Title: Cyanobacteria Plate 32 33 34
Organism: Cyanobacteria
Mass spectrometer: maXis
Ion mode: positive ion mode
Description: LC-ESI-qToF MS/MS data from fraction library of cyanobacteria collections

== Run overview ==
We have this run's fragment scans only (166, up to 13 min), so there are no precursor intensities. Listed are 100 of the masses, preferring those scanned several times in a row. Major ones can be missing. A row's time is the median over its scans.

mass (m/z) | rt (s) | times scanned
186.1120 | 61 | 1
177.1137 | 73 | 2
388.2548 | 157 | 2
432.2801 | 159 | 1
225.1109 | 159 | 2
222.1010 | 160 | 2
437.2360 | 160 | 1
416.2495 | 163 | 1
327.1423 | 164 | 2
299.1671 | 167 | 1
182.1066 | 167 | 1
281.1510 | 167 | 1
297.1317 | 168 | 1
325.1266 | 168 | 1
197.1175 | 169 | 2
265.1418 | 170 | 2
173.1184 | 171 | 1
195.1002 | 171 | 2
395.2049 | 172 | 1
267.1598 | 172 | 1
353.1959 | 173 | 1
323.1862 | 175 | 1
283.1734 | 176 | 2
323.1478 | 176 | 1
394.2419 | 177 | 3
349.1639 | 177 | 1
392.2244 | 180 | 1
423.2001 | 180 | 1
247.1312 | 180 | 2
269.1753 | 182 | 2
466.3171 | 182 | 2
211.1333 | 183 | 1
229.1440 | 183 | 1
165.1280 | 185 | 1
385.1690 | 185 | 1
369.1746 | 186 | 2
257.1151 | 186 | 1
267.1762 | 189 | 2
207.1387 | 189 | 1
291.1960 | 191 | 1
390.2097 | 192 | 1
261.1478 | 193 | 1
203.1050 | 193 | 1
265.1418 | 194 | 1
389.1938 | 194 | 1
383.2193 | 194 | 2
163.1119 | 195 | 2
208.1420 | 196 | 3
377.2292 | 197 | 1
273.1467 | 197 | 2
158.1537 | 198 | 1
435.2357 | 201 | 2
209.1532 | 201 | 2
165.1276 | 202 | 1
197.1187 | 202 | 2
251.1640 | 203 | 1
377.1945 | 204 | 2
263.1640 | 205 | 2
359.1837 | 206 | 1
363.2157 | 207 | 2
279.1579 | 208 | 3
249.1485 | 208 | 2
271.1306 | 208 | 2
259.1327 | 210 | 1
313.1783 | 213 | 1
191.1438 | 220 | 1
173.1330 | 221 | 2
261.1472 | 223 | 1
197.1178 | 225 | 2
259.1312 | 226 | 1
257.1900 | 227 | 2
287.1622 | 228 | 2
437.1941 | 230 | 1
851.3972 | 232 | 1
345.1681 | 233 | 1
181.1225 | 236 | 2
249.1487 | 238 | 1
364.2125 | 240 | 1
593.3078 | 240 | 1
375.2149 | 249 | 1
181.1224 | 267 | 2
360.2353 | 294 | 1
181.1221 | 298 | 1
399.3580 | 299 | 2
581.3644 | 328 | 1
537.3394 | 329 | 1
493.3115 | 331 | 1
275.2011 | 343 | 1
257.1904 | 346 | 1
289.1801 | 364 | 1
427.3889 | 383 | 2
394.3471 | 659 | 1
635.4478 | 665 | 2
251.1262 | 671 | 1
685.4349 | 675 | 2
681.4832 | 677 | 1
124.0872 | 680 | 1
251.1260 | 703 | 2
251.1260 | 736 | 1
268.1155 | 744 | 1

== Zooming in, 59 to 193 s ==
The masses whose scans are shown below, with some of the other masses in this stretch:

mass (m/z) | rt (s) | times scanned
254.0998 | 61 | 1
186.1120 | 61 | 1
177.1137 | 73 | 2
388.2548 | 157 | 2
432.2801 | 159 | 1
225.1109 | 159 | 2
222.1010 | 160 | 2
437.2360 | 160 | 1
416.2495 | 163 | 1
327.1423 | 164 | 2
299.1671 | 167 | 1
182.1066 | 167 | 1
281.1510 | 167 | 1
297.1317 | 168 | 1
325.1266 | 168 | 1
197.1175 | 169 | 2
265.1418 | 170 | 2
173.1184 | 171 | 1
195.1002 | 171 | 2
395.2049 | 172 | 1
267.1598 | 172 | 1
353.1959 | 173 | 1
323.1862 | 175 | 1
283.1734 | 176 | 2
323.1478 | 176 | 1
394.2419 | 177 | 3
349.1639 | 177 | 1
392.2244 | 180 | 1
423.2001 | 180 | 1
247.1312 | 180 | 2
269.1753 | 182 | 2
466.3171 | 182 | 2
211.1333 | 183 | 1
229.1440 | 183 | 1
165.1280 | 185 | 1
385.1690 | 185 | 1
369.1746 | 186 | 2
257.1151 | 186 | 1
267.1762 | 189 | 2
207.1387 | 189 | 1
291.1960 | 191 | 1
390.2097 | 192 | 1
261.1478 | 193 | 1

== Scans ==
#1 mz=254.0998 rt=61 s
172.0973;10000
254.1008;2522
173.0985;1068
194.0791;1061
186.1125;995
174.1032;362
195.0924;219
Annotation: C10H17NNaO5+; most likely C10H17NO5 as [M+Na]+. No structure assigned. (p = 0.91).
Possible structures for C10H17NO5 [M+Na]+ (probability):
- 2-[acetyl(2-acetyloxyethyl)amino]ethyl acetate, CC(=O)OCCN(CCOC(C)=O)C(C)=O 42%
- (2-acetamido-3-acetyloxybutyl) acetate, CC(=O)NC(COC(C)=O)C(C)OC(C)=O 4%
- CC(=O)OCC(COC(C)=O)N(C)C(C)=O (in silico) 3%
- none of these 51%
Assigned peaks:
- m/z 172.0973 C8H14NO3+ (loss of C2H3NaO2)
- m/z 186.1125 C9H16NO3+ (loss of CHNaO2)
- m/z 194.0791 C8H13NNaO3+ (loss of C2H4O2)
- m/z 254.1008 C10H17NNaO5+ precursor

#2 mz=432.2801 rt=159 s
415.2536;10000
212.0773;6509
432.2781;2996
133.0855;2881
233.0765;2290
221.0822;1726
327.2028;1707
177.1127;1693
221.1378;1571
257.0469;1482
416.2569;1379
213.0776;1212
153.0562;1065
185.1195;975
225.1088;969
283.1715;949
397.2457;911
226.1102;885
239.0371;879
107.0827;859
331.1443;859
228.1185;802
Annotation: Composition C18H42NO10+; not identified further. A better scan would help confirm this. (p = 0.95).
Assigned peaks:
- m/z 133.0855 C6H13O3+
- m/z 153.0562 C11H7N+•
- m/z 177.1127 C8H17O4+
- m/z 212.0773 C6H14NO7+
- m/z 221.0822 C12H13O4+
- m/z 221.1378 C10H21O5+
- m/z 327.2028 C14H31O8+
- m/z 397.2457 C18H37O9+ (loss of H2O + NH3)
- m/z 415.2536 C18H39O10+ (loss of NH3)
- m/z 432.2781 C18H42NO10+ precursor

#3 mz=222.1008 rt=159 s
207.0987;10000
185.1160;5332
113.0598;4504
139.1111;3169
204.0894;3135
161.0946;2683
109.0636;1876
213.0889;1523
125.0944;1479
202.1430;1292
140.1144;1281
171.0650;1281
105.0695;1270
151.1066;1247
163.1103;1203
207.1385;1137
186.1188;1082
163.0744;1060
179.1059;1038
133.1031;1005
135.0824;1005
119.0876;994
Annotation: Neutral losses: H2O to 204.0894. Low-mass fragments fit 151.1066 C5H15N2O3+, 105.0695 C8H9+.

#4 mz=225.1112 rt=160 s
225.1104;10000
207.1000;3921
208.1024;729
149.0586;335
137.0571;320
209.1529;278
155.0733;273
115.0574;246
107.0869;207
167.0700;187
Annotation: Ion formula probably C10H18NaO4+. A better scan would help confirm this. (p = 0.83).
Assigned peaks:
- m/z 137.0571 C6H10NaO2+ (loss of C4H8O2)
- m/z 207.1000 C10H16NaO3+ (loss of H2O)
- m/z 225.1104 C10H18NaO4+ precursor

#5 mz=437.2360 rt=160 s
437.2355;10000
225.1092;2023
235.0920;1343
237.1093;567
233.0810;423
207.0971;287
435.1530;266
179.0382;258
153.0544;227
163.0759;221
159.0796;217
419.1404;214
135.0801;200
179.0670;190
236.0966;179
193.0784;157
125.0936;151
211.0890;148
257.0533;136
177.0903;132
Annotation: Likely Nonaethylene glycol, OCCOCCOCCOCCOCCOCCOCCOCCOCCO (C18H38O10, [M+Na]+). Another ion of the same compound would help confirm this. (p = 0.72).
Assigned peaks:
- m/z 125.0936 C6H14NaO+
- m/z 153.0544 C8H9O3+
- m/z 159.0796 C11H11O+
- m/z 163.0759 C10H11O2+
- m/z 177.0903 C11H13O2+
- m/z 437.2355 C18H38NaO10+ precursor

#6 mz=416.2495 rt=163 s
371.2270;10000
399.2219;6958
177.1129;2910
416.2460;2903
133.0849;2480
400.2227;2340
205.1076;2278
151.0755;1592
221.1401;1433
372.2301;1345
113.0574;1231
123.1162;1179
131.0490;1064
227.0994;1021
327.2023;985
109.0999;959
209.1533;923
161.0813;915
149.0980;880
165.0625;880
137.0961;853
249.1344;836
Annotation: C17H38NO10+; most likely C17H34O10 as [M+NH4]+. No structure assigned. (p = 0.74).
Possible structures for C17H34O10 [M+NH4]+ (probability):
- O=COCCOCCOCCOCCOCCOCCOCCOCCO (in silico) 19%
- none of these 81%
Assigned peaks:
- m/z 123.1162 C9H15+
- m/z 131.0490 C9H7O+
- m/z 133.0849 C6H13O3+
- m/z 137.0961 C9H13O+
- m/z 151.0755 C9H11O2+
- m/z 161.0813 C7H13O4+
- m/z 177.1129 C8H17O4+
- m/z 205.1076 C9H17O5+
- m/z 209.1533 C13H21O2+
- m/z 221.1401 C13H19NO2+•
- m/z 327.2023 C14H31O8+ (loss of C3H7NO2)
- m/z 371.2270 C16H35O9+ (loss of CH3NO)
- m/z 399.2219 C17H35O10+ (loss of NH3)
- m/z 416.2460 C17H38NO10+ precursor

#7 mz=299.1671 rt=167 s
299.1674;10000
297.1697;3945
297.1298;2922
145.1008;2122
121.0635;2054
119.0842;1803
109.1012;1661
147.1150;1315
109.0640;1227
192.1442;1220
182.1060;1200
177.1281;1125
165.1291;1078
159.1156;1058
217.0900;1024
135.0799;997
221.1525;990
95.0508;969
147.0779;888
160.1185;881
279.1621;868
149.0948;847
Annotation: Low-mass fragments fit 109.1012 C8H13+.

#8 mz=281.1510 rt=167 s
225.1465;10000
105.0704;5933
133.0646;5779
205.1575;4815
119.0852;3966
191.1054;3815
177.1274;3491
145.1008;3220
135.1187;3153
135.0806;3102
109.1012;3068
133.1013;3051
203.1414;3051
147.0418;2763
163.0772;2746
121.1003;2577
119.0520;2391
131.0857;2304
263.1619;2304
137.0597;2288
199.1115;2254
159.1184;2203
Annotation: Low-mass fragments fit 133.1013 C10H13+, 131.0857 C10H11+, 119.0852 C9H11+, 109.1012 C8H13+, 105.0704 C8H9+.

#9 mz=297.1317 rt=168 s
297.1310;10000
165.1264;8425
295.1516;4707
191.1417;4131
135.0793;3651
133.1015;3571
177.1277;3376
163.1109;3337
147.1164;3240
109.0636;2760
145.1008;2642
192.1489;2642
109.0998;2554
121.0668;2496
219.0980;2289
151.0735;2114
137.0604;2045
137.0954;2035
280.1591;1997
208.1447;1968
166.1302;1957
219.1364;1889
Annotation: Neutral losses: C6H10O4 to 151.0735. Low-mass fragments fit 147.1164 C11H15+, 133.1015 C10H13+.

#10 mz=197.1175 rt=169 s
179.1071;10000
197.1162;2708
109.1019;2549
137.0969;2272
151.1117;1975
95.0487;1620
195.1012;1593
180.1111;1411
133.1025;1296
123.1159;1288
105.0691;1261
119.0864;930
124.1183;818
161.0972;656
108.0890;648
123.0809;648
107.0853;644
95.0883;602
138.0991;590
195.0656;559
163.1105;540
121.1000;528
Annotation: C11H17O3+; most likely C11H16O3 as [M+H]+. No structure assigned. (p = 1.00).
Possible structures for C11H16O3 [M+H]+ (probability):
- Loliolide, CC1(C)CC(O)CC2(C)OC(=O)C=C12 44%
- CCC(C)c1oc(=O)c(C)cc1CO (in silico) 4%
- 3-Oxo-2(R)-(2Z)2-penten-1(R)-yl-cyclopentaneacetic acid, CC=CCC1CC(=O)CC1CC(=O)O 4%
- 4-hydroxy-4,8,8-trimethyl-9-oxabicyclo[4.2.1]non-1-en-3-one, CC1(C)CC2CC(C)(O)C(=O)C=C1O2 3%
- none of these 45%
Assigned peaks:
- m/z 95.0487 C6H7O+
- m/z 105.0691 C8H9+ (loss of C3H8O3)
- m/z 107.0853 C8H11+ (loss of C3H6O3)
- m/z 109.1019 C8H13+ (loss of C3H4O3)
- m/z 119.0864 C9H11+ (loss of C2H6O3)
- m/z 123.0809 C8H11O+ (loss of C3H6O2)
- m/z 123.1159 C9H15+ (loss of C2H2O3)
- m/z 137.0969 C9H13O+ (loss of C2H4O2)
- m/z 151.1117 C10H15O+ (loss of CH2O2)
- m/z 179.1071 C11H15O2+ (loss of H2O)
- m/z 197.1162 C11H17O3+ precursor

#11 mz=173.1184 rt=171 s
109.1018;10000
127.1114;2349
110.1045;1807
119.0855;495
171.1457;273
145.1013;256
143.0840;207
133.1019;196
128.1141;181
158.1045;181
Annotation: C9H17O3+; most likely C9H16O3 as [M+H]+. No structure assigned. (p = 0.92).
Assigned peaks:
- m/z 109.1018 C8H13+ (loss of CH2O2 + H2O)
- m/z 119.0855 C9H11+ (loss of 3 H2O)
- m/z 127.1114 C8H15O+ (loss of CH2O2)

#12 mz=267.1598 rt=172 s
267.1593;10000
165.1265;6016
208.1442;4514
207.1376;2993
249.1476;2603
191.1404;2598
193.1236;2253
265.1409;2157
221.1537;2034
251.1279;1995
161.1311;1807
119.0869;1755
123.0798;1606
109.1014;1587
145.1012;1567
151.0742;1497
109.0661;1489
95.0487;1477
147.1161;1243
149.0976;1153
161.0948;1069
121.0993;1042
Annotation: C15H23O4+; most likely C15H22O4 as [M+H]+. No structure assigned.

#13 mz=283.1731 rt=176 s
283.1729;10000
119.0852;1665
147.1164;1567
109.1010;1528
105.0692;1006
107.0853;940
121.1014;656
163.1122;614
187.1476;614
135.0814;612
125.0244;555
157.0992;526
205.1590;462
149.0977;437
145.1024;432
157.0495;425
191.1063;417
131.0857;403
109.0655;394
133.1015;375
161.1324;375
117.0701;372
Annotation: Candidate ion formulas, none certain: C16H27O2S+ 0.70. If C16H27O2S+: fragment formulas: 205.1590 C14H21O+, 191.1063 C12H15O2+, 187.1476 C14H19+, 161.1324 C12H17+, 147.1164 C11H15+, 133.1015 C10H13+, 131.0857 C10H11+, 119.0852 C9H11+, 117.0701 C9H9+, 109.1010 C8H13+, 109.0655 C7H9O+, 107.0853 C8H11+, 105.0692 C8H9+.

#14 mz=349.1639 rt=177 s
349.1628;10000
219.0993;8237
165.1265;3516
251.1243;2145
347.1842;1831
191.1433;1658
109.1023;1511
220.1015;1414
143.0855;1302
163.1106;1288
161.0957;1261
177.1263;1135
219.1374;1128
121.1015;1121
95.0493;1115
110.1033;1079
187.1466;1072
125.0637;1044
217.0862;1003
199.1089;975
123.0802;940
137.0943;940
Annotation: Low-mass fragments fit 143.0855 C11H11+.

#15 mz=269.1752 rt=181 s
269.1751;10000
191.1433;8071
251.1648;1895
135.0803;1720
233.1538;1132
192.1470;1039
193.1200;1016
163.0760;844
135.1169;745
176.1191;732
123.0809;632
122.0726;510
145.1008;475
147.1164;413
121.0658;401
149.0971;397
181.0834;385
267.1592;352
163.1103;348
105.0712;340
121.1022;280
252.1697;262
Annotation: C15H25O4+; most likely C15H24O4 as [M+H]+. No structure assigned. (p = 0.93).
Assigned peaks:
- m/z 123.0809 C8H11O+
- m/z 135.1169 C10H15+
- m/z 147.1164 C11H15+
- m/z 149.0971 C10H13O+
- m/z 191.1433 C13H19O+ (loss of C2H6O3)
- m/z 233.1538 C15H21O2+ (loss of 2 H2O)
- m/z 251.1648 C15H23O3+ (loss of H2O)
- m/z 269.1751 C15H25O4+ precursor

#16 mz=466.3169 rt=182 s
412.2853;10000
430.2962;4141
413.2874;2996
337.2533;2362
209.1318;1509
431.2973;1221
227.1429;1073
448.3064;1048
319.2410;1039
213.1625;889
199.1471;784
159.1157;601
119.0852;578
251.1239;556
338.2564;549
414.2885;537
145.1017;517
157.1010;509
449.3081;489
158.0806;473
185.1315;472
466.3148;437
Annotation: Level 2: glycocholic acid | C26H43NO6 | [M+H]+ | CC(CCC(=O)NCC(=O)O)C1CCC2C3C(O)CC4CC(O)CCC4(C)C3CC(O)C12C.
Assigned peaks:
- m/z 157.1010 C12H13+
- m/z 158.0806 C7H12NO3+
- m/z 159.1157 C12H15+
- m/z 185.1315 C14H17+
- m/z 199.1471 C15H19+
- m/z 209.1318 C16H17+
- m/z 213.1625 C16H21+
- m/z 227.1429 C16H19O+
- m/z 319.2410 C24H31+
- m/z 337.2533 C24H33O+
- m/z 412.2853 C26H38NO3+ (loss of 3 H2O)
- m/z 430.2962 C26H40NO4+ (loss of 2 H2O)
- m/z 448.3064 C26H42NO5+ (loss of H2O)
- m/z 466.3148 C26H44NO6+ precursor

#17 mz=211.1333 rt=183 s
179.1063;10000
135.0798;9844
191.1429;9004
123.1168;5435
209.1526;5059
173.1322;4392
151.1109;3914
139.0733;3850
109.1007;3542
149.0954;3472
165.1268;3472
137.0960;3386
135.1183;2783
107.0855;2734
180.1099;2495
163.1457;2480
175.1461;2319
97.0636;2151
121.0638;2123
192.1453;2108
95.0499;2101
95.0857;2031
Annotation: Composition C12H19O3+; not identified further. (p = 1.00).
Assigned peaks:
- m/z 95.0499 C6H7O+
- m/z 95.0857 C7H11+
- m/z 107.0855 C8H11+
- m/z 109.1007 C8H13+
- m/z 121.0638 C8H9O+ (loss of C4H10O2)
- m/z 123.1168 C9H15+ (loss of C3H4O3)
- m/z 137.0960 C9H13O+ (loss of C3H6O2)
- m/z 149.0954 C10H13O+ (loss of C2H6O2)
- m/z 151.1109 C10H15O+ (loss of C2H4O2)
- m/z 165.1268 C11H17O+ (loss of CH2O2)
- m/z 179.1063 C11H15O2+ (loss of CH4O)

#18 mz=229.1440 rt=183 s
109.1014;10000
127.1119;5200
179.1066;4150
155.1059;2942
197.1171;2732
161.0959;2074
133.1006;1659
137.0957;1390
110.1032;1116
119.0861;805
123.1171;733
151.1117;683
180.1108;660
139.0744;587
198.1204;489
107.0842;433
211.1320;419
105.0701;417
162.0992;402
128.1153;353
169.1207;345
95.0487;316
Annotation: C12H21O4+; most likely C12H20O4 as [M+H]+. No structure assigned. (p = 0.96). Likely class: Keto acids and derivatives.
Assigned peaks:
- m/z 105.0701 C8H9+
- m/z 109.1014 C8H13+
- m/z 119.0861 C9H11+
- m/z 123.1171 C9H15+
- m/z 127.1119 C8H15O+
- m/z 133.1006 C10H13+
- m/z 137.0957 C9H13O+ (loss of C3H8O3)
- m/z 139.0744 C8H11O2+ (loss of C4H10O2)
- m/z 151.1117 C10H15O+ (loss of C2H6O3)
- m/z 155.1059 C9H15O2+ (loss of C3H6O2)
- m/z 161.0959 C11H13O+
- m/z 179.1066 C11H15O2+
- m/z 197.1171 C11H17O3+ (loss of CH4O)
- m/z 211.1320 C12H19O3+ (loss of H2O)

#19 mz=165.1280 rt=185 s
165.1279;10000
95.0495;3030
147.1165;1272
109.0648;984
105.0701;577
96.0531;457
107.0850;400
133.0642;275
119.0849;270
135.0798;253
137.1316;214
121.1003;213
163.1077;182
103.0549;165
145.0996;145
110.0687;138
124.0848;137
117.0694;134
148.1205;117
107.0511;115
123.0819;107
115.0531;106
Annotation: Composition C11H17O+; not identified further. (p = 1.00).
Assigned peaks:
- m/z 95.0495 C6H7O+ (loss of C5H10)
- m/z 103.0549 C8H7+
- m/z 105.0701 C8H9+ (loss of C3H8O)
- m/z 107.0850 C8H11+ (loss of C3H6O)
- m/z 109.0648 C7H9O+ (loss of C4H8)
- m/z 117.0694 C9H9+
- m/z 119.0849 C9H11+ (loss of C2H6O)
- m/z 137.1316 C10H17+ (loss of CO)
- m/z 147.1165 C11H15+ (loss of H2O)
- m/z 165.1279 C11H17O+ precursor

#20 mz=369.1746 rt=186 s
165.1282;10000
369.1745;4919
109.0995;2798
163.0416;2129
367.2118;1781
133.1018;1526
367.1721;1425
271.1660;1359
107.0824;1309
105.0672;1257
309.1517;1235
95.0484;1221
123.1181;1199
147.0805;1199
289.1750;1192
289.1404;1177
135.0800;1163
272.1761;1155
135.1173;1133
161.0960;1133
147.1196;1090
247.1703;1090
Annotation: Neutral losses: C2H4O2 to 309.1517. Low-mass fragments fit 165.1282 C11H17O+, 135.1173 C10H15+, 133.1018 C10H13+.

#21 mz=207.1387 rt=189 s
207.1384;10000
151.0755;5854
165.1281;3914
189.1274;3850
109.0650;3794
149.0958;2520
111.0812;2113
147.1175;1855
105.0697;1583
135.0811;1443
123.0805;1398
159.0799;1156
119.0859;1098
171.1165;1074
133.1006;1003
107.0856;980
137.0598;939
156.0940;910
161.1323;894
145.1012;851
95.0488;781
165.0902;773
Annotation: Composition C13H19O2+; not identified further. (p = 1.00).
Assigned peaks:
- m/z 95.0488 C6H7O+
- m/z 105.0697 C8H9+
- m/z 107.0856 C8H11+
- m/z 109.0650 C7H9O+ (loss of C6H10O)
- m/z 111.0812 C7H11O+ (loss of C6H8O)
- m/z 119.0859 C9H11+ (loss of C4H8O2)
- m/z 123.0805 C8H11O+ (loss of C5H8O)
- m/z 133.1006 C10H13+ (loss of C3H6O2)
- m/z 137.0598 C8H9O2+ (loss of C5H10)
- m/z 147.1175 C11H15+ (loss of C2H4O2)
- m/z 149.0958 C10H13O+ (loss of C3H6O)
- m/z 151.0755 C9H11O2+ (loss of C4H8)
- m/z 156.0940 C12H12+•
- m/z 159.0799 C11H11O+
- m/z 161.1323 C12H17+ (loss of CH2O2)
- m/z 165.0902 C10H13O2+ (loss of C3H6)
- m/z 165.1281 C11H17O+ (loss of C2H2O)
- m/z 171.1165 C13H15+ (loss of 2 H2O)
- m/z 189.1274 C13H17O+ (loss of H2O)
- m/z 207.1384 C13H19O2+ precursor

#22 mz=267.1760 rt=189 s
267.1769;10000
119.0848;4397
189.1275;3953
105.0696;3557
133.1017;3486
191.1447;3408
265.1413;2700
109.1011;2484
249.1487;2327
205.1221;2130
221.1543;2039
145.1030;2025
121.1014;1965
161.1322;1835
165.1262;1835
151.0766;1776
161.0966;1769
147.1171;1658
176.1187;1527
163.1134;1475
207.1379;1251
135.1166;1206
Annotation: Candidate ion formulas, none certain: C19H23O+ 0.38. Neutral losses: C6H6 to 189.1275. Low-mass fragments fit 161.1322 C12H17+, 147.1171 C11H15+, 135.1166 C10H15+, 133.1017 C10H13+, 119.0848 C9H11+, 109.1011 C8H13+, 105.0696 C8H9+.

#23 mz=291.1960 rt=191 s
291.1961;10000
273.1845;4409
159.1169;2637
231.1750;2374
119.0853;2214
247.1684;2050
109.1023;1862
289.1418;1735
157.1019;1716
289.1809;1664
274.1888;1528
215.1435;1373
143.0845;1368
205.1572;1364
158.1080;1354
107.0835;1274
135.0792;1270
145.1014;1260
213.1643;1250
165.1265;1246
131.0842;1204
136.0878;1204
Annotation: Composition C18H27O3+; not identified further. (p = 1.00).
Assigned peaks:
- m/z 119.0853 C9H11+
- m/z 136.0878 C9H12O+•
- m/z 143.0845 C11H11+
- m/z 157.1019 C12H13+
- m/z 158.1080 C12H14+•
- m/z 159.1169 C12H15+
- m/z 165.1265 C11H17O+
- m/z 205.1572 C14H21O+ (loss of C4H6O2)
- m/z 213.1643 C16H21+ (loss of C2H6O3)
- m/z 215.1435 C15H19O+ (loss of C3H8O2)
- m/z 231.1750 C16H23O+ (loss of C2H4O2)
- m/z 247.1684 C16H23O2+ (loss of C2H4O)
- m/z 273.1845 C18H25O2+ (loss of H2O)
- m/z 291.1961 C18H27O3+ precursor

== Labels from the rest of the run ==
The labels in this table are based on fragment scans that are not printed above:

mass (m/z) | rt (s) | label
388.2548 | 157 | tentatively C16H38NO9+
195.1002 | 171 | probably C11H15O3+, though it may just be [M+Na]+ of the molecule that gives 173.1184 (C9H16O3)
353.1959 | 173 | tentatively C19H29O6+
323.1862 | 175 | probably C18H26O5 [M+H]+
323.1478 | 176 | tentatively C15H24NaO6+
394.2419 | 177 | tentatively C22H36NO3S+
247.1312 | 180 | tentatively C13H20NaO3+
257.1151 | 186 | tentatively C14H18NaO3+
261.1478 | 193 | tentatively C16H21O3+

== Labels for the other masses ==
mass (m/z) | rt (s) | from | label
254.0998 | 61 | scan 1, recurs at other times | probably C10H17NO5 [M+Na]+ (perhaps background, or a peak's tail)
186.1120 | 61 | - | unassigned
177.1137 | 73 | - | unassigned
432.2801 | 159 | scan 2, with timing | probably [M+NH4]+ of the molecule that gives 437.2360 (likely Nonaethylene glycol), usually a lab contaminant
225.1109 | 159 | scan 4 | tentatively C10H18NaO4+
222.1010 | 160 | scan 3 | unassigned
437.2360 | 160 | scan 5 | likely Nonaethylene glycol, C18H38O10 [M+Na]+, usually a lab contaminant
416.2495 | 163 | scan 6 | probably C17H34O10 [M+NH4]+
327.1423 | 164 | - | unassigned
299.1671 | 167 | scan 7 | unassigned
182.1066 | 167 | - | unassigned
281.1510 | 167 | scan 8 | unassigned
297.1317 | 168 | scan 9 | unassigned
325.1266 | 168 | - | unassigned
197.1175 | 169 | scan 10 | probably C11H16O3 [M+H]+
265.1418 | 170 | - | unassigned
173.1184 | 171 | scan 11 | probably C9H16O3 [M+H]+
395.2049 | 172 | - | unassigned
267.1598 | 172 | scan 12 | probably C15H22O4 [M+H]+
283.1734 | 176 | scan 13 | unassigned
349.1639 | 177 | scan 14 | unassigned
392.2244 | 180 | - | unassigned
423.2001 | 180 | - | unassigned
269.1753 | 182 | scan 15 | probably C15H24O4 [M+H]+
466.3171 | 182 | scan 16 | putatively glycocholic acid, C26H43NO6 [M+H]+
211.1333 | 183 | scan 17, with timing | probably [M+H-H2O]+ of the molecule that gives 229.1440 (C12H20O4)
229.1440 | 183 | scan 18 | probably C12H20O4 [M+H]+
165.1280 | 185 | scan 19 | C11H17O+
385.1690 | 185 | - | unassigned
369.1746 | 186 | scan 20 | unassigned
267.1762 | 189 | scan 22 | unassigned
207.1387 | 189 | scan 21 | C13H19O2+
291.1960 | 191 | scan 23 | C18H27O3+
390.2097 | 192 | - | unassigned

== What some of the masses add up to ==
- At 160 s, 2 masses probably come from one molecule, likely Nonaethylene glycol (C18H38O10), usually a lab contaminant: 437.2360 [M+Na]+ and 432.2801 [M+NH4]+.
- At 183 s, 2 masses probably come from one molecule, C12H20O4: 229.1440 [M+H]+ and 211.1333 [M+H-H2O]+.